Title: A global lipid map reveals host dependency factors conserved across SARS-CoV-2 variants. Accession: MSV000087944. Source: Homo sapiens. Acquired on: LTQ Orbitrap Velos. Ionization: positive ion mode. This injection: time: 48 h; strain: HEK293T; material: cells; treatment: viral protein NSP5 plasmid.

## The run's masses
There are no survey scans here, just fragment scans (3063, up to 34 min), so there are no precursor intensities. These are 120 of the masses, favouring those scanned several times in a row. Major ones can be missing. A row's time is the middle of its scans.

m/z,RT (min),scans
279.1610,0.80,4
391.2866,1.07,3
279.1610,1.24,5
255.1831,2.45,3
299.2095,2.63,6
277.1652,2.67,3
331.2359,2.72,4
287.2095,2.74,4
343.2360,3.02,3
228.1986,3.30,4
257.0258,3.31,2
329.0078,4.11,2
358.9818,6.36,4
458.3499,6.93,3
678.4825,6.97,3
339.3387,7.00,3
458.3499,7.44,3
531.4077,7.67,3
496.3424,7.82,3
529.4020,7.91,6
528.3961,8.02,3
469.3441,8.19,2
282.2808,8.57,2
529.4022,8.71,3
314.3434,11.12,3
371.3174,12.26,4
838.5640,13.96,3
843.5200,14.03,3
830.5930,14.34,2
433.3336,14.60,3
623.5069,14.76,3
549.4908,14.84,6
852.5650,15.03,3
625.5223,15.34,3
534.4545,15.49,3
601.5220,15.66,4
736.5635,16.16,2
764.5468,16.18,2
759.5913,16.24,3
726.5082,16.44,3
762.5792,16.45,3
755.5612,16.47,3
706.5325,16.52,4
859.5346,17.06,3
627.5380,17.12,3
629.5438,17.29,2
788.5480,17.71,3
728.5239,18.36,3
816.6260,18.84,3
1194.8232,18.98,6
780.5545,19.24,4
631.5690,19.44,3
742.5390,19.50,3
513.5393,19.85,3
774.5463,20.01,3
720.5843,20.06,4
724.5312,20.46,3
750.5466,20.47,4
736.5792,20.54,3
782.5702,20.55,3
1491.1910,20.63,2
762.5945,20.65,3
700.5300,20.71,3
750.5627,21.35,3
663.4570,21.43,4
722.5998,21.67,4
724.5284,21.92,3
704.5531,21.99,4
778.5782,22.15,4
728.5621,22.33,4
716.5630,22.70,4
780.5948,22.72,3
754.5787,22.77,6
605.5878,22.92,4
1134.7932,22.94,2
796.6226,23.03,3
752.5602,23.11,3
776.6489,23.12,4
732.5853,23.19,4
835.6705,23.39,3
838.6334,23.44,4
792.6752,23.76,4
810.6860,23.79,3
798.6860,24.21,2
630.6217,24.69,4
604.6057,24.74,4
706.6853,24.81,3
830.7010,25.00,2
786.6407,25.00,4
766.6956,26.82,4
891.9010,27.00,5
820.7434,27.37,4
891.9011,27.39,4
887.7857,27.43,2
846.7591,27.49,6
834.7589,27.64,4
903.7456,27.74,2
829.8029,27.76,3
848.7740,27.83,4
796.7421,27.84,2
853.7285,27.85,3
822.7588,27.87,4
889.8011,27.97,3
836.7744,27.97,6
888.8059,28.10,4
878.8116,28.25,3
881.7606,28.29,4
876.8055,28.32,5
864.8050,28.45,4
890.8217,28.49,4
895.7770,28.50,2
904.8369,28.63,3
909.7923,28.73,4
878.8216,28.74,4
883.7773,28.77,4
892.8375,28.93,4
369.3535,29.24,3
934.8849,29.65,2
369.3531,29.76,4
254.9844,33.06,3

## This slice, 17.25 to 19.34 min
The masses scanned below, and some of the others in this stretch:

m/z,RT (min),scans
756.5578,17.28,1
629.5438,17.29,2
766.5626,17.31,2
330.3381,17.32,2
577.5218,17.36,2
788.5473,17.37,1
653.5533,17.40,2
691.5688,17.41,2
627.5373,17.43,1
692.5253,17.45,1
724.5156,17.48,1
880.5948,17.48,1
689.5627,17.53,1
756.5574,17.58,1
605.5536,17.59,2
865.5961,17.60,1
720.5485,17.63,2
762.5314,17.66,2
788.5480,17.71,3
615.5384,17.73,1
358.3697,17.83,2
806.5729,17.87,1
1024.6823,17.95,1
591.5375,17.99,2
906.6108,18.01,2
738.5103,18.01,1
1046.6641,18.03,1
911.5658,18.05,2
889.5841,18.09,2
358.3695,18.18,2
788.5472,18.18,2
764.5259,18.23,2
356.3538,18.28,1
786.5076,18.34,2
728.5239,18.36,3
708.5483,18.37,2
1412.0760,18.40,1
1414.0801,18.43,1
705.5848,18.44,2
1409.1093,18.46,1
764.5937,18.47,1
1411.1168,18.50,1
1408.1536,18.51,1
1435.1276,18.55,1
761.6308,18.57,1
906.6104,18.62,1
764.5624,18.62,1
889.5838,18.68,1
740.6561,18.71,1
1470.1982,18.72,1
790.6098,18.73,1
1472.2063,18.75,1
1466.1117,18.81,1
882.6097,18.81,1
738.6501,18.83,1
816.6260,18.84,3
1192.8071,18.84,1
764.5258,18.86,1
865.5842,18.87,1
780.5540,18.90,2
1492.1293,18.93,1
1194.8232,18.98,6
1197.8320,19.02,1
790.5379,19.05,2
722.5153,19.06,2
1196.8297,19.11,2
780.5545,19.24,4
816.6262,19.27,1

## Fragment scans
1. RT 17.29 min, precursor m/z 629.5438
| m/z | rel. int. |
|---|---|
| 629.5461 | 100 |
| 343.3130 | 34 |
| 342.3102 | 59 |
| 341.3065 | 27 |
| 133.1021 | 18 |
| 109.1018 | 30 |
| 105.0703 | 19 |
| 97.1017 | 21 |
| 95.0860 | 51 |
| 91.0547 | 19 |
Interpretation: Ion formula probably C41H71O4+. What was isolated is the M+2 isotope of that ion.

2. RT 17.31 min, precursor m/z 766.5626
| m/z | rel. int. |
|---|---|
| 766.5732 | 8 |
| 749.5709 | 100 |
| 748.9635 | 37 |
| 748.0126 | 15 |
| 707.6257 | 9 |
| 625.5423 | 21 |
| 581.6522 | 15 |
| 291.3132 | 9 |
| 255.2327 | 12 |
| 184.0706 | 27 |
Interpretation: Ion formula probably C40H81NO10P+. Much of the strong signal is not assigned to this ion.

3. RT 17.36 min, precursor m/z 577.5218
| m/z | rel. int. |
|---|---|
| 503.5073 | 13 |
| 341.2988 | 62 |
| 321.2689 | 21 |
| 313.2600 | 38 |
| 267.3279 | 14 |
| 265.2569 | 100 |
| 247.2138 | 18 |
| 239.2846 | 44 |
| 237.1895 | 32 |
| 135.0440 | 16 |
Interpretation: Composition C37H69O4+; not identified further. A better scan would help confirm this. Much of the strong signal is not assigned to this ion.

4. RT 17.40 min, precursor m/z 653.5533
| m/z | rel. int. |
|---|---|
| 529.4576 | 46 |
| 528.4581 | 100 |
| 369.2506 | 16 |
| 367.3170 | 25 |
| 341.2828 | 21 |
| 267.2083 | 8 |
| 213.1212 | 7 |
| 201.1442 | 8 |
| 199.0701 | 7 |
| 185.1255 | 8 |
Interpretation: Composition C43H73O4+; not identified further. A better scan would help confirm this.

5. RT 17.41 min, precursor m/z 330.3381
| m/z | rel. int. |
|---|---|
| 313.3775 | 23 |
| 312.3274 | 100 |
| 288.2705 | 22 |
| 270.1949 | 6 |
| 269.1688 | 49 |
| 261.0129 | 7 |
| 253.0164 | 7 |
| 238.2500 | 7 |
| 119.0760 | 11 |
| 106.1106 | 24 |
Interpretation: Composition C20H44NO2+; not identified further.

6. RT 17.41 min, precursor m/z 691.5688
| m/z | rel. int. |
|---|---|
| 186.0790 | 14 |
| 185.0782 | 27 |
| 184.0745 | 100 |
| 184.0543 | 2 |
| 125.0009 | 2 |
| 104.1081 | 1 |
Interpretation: Ion formula probably C38H78N2O6P+. What was isolated is the M+2 isotope of that ion.

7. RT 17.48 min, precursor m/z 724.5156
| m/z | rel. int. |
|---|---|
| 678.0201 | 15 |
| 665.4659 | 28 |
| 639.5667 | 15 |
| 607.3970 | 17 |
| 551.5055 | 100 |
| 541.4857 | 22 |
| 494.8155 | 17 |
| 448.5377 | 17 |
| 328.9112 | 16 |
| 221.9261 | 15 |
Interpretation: Ion formula probably C37H75NO10P+. A better scan would help confirm this.

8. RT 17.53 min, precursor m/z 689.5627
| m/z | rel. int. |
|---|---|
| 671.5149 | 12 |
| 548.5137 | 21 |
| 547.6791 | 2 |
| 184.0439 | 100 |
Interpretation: Ion formula probably C38H78N2O6P+. A better scan would help confirm this.

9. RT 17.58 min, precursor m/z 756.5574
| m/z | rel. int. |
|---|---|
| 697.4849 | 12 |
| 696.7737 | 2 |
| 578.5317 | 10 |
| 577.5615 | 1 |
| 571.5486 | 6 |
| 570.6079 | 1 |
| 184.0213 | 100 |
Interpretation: Ion formula probably C42H79NO8P+. A better scan would help confirm this.

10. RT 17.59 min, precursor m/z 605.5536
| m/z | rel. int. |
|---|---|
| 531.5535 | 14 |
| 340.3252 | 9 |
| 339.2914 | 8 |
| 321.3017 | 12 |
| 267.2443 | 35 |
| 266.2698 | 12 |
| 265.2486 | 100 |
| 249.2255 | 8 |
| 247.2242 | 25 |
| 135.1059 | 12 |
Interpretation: Ion formula probably C39H73O4+. Much of the strong signal is not assigned to this ion.

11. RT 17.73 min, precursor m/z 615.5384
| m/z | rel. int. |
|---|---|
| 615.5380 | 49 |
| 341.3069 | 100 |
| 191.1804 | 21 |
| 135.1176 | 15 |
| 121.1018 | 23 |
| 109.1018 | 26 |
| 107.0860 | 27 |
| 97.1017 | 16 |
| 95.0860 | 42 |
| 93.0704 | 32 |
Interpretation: Ion formula probably C40H71O4+.
Annotated peaks: 615.5380: C40H71O4+ (precursor) | 341.3069: C21H41O3+ | 191.1804: C14H23+ | 135.1176: C10H15+ | 121.1018: C9H13+ | 109.1018: C8H13+ | 107.0860: C8H11+ | 97.1017: C7H13+ | 95.0860: C7H11+ | 93.0704: C7H9+

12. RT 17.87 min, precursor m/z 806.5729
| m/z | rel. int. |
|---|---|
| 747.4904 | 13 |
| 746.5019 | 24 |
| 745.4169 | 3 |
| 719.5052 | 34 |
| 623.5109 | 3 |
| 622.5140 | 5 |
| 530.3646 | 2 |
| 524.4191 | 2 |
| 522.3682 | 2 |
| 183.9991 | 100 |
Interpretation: Ion formula probably C46H81NO8P+.

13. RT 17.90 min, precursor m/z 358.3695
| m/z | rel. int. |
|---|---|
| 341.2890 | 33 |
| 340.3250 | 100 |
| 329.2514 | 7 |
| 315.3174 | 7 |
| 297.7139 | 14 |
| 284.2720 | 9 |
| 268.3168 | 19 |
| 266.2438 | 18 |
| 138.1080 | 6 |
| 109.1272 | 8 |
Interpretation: Ion formula probably C22H48NO2+.

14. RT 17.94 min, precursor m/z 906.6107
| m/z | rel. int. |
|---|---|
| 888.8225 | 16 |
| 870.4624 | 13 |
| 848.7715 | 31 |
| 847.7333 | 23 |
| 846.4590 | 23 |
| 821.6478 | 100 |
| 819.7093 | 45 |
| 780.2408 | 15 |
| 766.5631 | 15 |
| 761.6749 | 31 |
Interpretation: Ion formula probably C47H89NO13P+. Much of the strong signal is not assigned to this ion.

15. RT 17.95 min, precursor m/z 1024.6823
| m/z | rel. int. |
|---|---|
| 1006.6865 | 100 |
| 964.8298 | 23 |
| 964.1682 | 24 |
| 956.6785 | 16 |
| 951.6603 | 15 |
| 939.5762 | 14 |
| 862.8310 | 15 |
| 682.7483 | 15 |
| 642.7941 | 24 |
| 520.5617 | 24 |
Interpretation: Ion formula probably C52H98NO18+.

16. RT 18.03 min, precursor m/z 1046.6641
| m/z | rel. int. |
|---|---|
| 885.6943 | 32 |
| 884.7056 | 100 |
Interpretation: Ion formula probably C52H97NNaO18+. This ion alone may not settle the call.

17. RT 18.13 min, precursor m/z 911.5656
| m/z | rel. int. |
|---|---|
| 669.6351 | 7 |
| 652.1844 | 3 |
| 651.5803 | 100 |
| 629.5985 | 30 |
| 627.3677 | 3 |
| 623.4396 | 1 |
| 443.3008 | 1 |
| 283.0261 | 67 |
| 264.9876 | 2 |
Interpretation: Ion formula probably C47H85NaO13P+. A better scan would help confirm this.

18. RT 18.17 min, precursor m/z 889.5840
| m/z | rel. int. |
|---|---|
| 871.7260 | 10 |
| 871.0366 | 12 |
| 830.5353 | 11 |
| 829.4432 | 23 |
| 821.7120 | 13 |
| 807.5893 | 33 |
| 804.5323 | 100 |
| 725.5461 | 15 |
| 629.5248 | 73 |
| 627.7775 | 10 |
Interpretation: A weak lead: PI 38:3, C47H85O13P, [M+H]+. A better scan would help confirm this.
Annotated peaks: 830.5353: C44H79O12P+• | 804.5323: C46H77O9P+•

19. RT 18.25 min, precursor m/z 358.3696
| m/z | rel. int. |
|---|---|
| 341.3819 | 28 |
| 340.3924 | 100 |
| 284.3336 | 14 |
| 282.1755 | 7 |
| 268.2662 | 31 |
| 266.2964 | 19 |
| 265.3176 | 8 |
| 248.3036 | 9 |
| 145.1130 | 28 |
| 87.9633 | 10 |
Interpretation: Ion formula probably C22H48NO2+. Much of the strong signal is not assigned to this ion.

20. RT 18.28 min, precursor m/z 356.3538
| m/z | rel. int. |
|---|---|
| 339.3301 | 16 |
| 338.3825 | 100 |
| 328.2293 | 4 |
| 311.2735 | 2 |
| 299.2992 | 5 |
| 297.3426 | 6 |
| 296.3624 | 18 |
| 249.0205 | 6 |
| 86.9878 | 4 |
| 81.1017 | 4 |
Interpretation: Composition C22H46NO2+; not identified further. A better scan would help confirm this. Much of the strong signal is not assigned to this ion.

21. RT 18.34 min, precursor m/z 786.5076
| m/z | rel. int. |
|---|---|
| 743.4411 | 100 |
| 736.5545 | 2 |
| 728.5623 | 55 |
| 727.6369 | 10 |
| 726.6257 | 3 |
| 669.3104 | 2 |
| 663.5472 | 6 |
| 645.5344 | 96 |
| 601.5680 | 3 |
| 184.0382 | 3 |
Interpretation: Ion formula probably C43H74NNaO8P+. A better scan would help confirm this. Much of the strong signal is not assigned to this ion.

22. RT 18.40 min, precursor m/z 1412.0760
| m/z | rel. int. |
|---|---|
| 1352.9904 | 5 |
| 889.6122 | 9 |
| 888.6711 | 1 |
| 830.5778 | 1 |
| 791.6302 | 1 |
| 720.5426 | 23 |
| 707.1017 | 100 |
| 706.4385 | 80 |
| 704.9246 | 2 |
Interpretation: Ion formula probably C76H153N2O16P2+. This ion alone may not settle the call. Much of the strong signal is not assigned to this ion.

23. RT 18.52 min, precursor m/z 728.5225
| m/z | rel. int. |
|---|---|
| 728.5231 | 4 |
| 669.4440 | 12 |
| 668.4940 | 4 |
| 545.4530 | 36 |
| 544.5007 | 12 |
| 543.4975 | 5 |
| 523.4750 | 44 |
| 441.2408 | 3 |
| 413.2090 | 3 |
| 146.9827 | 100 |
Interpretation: Likely formula C38H76NO8P ([M+Na]+, ion C38H76NNaO8P+).
Annotated peaks: 728.5231: C38H76NNaO8P+ (precursor) | 523.4750: C33H63O4+ | 146.9827: C2H5NaO4P+

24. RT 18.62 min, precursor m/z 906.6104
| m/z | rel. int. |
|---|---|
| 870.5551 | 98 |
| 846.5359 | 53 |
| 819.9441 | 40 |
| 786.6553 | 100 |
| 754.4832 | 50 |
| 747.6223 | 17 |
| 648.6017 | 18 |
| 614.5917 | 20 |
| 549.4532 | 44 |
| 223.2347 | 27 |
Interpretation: Ion formula probably C47H89NO13P+. This ion alone may not settle the call.

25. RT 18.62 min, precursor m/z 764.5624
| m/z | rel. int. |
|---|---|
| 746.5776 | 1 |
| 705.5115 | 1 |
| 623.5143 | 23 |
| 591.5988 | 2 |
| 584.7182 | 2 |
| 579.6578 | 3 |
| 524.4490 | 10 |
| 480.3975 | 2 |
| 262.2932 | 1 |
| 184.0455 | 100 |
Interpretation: Ion formula probably C44H79NO7P+. A better scan would help confirm this.

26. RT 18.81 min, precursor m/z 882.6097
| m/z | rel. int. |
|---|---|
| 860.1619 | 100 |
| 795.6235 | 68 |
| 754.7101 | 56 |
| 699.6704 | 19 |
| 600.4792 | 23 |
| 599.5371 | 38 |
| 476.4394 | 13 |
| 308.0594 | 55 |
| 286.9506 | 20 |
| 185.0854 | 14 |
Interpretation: Ion formula probably C45H89NO13P+. This ion alone may not settle the call.

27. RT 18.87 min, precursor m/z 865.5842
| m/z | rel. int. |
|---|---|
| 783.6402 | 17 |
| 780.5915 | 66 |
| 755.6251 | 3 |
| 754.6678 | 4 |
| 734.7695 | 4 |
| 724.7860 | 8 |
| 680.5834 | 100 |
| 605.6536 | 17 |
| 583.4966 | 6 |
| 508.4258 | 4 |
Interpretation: Ion formula probably C45H86O13P+. This ion alone may not settle the call.

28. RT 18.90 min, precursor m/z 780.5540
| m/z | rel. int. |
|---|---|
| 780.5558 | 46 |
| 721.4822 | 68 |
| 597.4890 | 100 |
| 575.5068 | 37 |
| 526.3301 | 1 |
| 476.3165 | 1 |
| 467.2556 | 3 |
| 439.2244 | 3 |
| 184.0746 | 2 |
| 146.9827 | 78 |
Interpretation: Likely formula C42H80NO8P ([M+Na]+, ion C42H80NNaO8P+).
Annotated peaks: 780.5558: C42H80NNaO8P+ (precursor) | 721.4822: C39H71NaO8P+ (C3H9N lost) | 575.5068: C37H67O4+ | 146.9827: C2H5NaO4P+

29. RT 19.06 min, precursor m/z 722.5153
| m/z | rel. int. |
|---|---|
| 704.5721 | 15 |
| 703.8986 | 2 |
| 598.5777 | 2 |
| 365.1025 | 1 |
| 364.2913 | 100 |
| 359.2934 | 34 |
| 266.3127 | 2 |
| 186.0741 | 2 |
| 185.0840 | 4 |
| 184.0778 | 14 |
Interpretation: Ion formula probably C41H73NO7P+. A better scan would help confirm this.

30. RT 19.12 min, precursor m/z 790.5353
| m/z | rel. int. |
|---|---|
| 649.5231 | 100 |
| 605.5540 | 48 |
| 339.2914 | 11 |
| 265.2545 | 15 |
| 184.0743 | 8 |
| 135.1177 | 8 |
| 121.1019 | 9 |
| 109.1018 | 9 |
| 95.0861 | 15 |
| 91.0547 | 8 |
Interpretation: Fragments with one fitting formula: 135.1177 C10H15+, 121.1019 C9H13+, 109.1018 C8H13+, 95.0861 C7H11+, 91.0547 C7H7+. No confident formula. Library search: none.

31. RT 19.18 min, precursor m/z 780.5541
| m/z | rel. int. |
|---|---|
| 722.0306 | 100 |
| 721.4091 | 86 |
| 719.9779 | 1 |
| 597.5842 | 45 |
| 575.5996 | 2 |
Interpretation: Ion formula probably C42H80NNaO8P+. Much of the strong signal is not assigned to this ion.

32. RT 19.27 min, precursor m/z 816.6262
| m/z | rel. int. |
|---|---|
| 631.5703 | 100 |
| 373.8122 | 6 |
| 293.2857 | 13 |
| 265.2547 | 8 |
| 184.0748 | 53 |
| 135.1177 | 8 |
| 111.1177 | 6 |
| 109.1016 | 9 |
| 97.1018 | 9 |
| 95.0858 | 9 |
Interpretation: Fragments with one fitting formula: 135.1177 C10H15+, 111.1177 C8H15+, 109.1016 C8H13+, 97.1018 C7H13+, 95.0858 C7H11+. No confident formula. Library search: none.

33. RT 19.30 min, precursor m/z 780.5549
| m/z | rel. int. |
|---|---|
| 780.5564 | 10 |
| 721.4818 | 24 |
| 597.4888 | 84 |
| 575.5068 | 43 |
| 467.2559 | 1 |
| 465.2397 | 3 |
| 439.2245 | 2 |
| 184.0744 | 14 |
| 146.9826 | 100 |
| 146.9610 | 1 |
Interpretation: Likely formula C42H80NO8P ([M+Na]+, ion C42H80NNaO8P+). Likely class: Glycerophospholipids.
Annotated peaks: 780.5564: C42H80NNaO8P+ (precursor) | 721.4818: C39H71NaO8P+ (C3H9N lost) | 575.5068: C37H67O4+ | 146.9826: C2H5NaO4P+

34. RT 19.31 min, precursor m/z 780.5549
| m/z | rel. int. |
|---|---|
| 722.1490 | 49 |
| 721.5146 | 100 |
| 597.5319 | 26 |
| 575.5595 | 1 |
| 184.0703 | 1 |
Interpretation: Ion formula probably C42H80NNaO8P+. A better scan would help confirm this.

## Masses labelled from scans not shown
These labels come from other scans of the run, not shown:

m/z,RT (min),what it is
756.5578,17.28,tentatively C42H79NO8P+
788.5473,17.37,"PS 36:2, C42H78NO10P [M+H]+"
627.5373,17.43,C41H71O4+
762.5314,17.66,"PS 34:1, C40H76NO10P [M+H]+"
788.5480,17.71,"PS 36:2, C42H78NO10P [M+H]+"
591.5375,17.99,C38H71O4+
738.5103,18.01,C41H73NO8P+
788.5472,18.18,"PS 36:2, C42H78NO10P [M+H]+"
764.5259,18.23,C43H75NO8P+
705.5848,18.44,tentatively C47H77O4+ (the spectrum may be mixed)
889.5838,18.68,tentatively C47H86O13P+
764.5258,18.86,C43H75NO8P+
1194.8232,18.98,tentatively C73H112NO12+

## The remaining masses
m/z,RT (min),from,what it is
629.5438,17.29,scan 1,perhaps an isotope peak of C41H71O4+
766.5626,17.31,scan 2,tentatively C40H81NO10P+ (the spectrum may be mixed)
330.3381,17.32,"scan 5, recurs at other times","probably C20H44NO2+ (perhaps background, or a peak's tail)"
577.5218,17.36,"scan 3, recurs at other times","probably C37H69O4+ (the spectrum may be mixed) (perhaps background, or a peak's tail)"
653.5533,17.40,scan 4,probably C43H73O4+
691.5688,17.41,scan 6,perhaps an isotope peak of C38H78N2O6P+
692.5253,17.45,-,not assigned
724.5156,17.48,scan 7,tentatively C37H75NO10P+
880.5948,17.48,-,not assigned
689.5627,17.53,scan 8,tentatively C38H78N2O6P+
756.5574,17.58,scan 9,tentatively C42H79NO8P+
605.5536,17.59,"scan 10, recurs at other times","tentatively C39H73O4+ (the spectrum may be mixed) (perhaps background, or a peak's tail)"
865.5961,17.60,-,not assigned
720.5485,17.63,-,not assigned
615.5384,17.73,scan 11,tentatively C40H71O4+
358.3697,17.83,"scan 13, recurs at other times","tentatively C22H48NO2+ (perhaps background, or a peak's tail)"
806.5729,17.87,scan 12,tentatively C46H81NO8P+
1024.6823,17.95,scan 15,tentatively C52H98NO18+
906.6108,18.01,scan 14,tentatively C47H89NO13P+ (the spectrum may be mixed)
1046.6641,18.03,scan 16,tentatively C52H97NNaO18+
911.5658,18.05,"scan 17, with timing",probably [M+Na]+ of the molecule that gives 889.5841 (tentatively PI 38:3)
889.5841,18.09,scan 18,"tentatively PI 38:3, C47H85O13P [M+H]+"
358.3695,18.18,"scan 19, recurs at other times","tentatively C22H48NO2+ (the spectrum may be mixed) (perhaps background, or a peak's tail)"
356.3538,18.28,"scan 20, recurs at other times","probably C22H46NO2+ (the spectrum may be mixed) (perhaps background, or a peak's tail)"
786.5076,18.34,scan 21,tentatively C43H74NNaO8P+ (the spectrum may be mixed)
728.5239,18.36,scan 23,probably C38H76NO8P [M+Na]+
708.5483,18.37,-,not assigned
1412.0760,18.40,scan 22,tentatively C76H153N2O16P2+ (the spectrum may be mixed)
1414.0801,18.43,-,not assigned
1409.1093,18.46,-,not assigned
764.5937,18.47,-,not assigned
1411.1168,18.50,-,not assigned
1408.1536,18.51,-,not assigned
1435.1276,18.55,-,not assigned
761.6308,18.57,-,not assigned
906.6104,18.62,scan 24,tentatively C47H89NO13P+
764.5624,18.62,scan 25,tentatively C44H79NO7P+
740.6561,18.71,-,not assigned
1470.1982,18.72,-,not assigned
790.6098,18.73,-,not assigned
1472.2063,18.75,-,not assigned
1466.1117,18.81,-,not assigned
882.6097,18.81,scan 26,tentatively C45H89NO13P+
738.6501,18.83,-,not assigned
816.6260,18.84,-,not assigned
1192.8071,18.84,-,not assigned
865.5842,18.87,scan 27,tentatively C45H86O13P+
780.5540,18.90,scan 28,probably C42H80NO8P [M+Na]+
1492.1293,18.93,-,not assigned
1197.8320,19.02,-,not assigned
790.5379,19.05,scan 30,not assigned
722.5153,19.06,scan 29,tentatively C41H73NO7P+
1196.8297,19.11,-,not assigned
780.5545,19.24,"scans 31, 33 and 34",probably C42H80NO8P [M+Na]+
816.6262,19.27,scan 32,not assigned

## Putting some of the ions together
- At 18.09 min, 2 masses probably come from one molecule, tentatively PI 38:3 (C47H85O13P): 889.5841 [M+H]+ and 911.5658 [M+Na]+.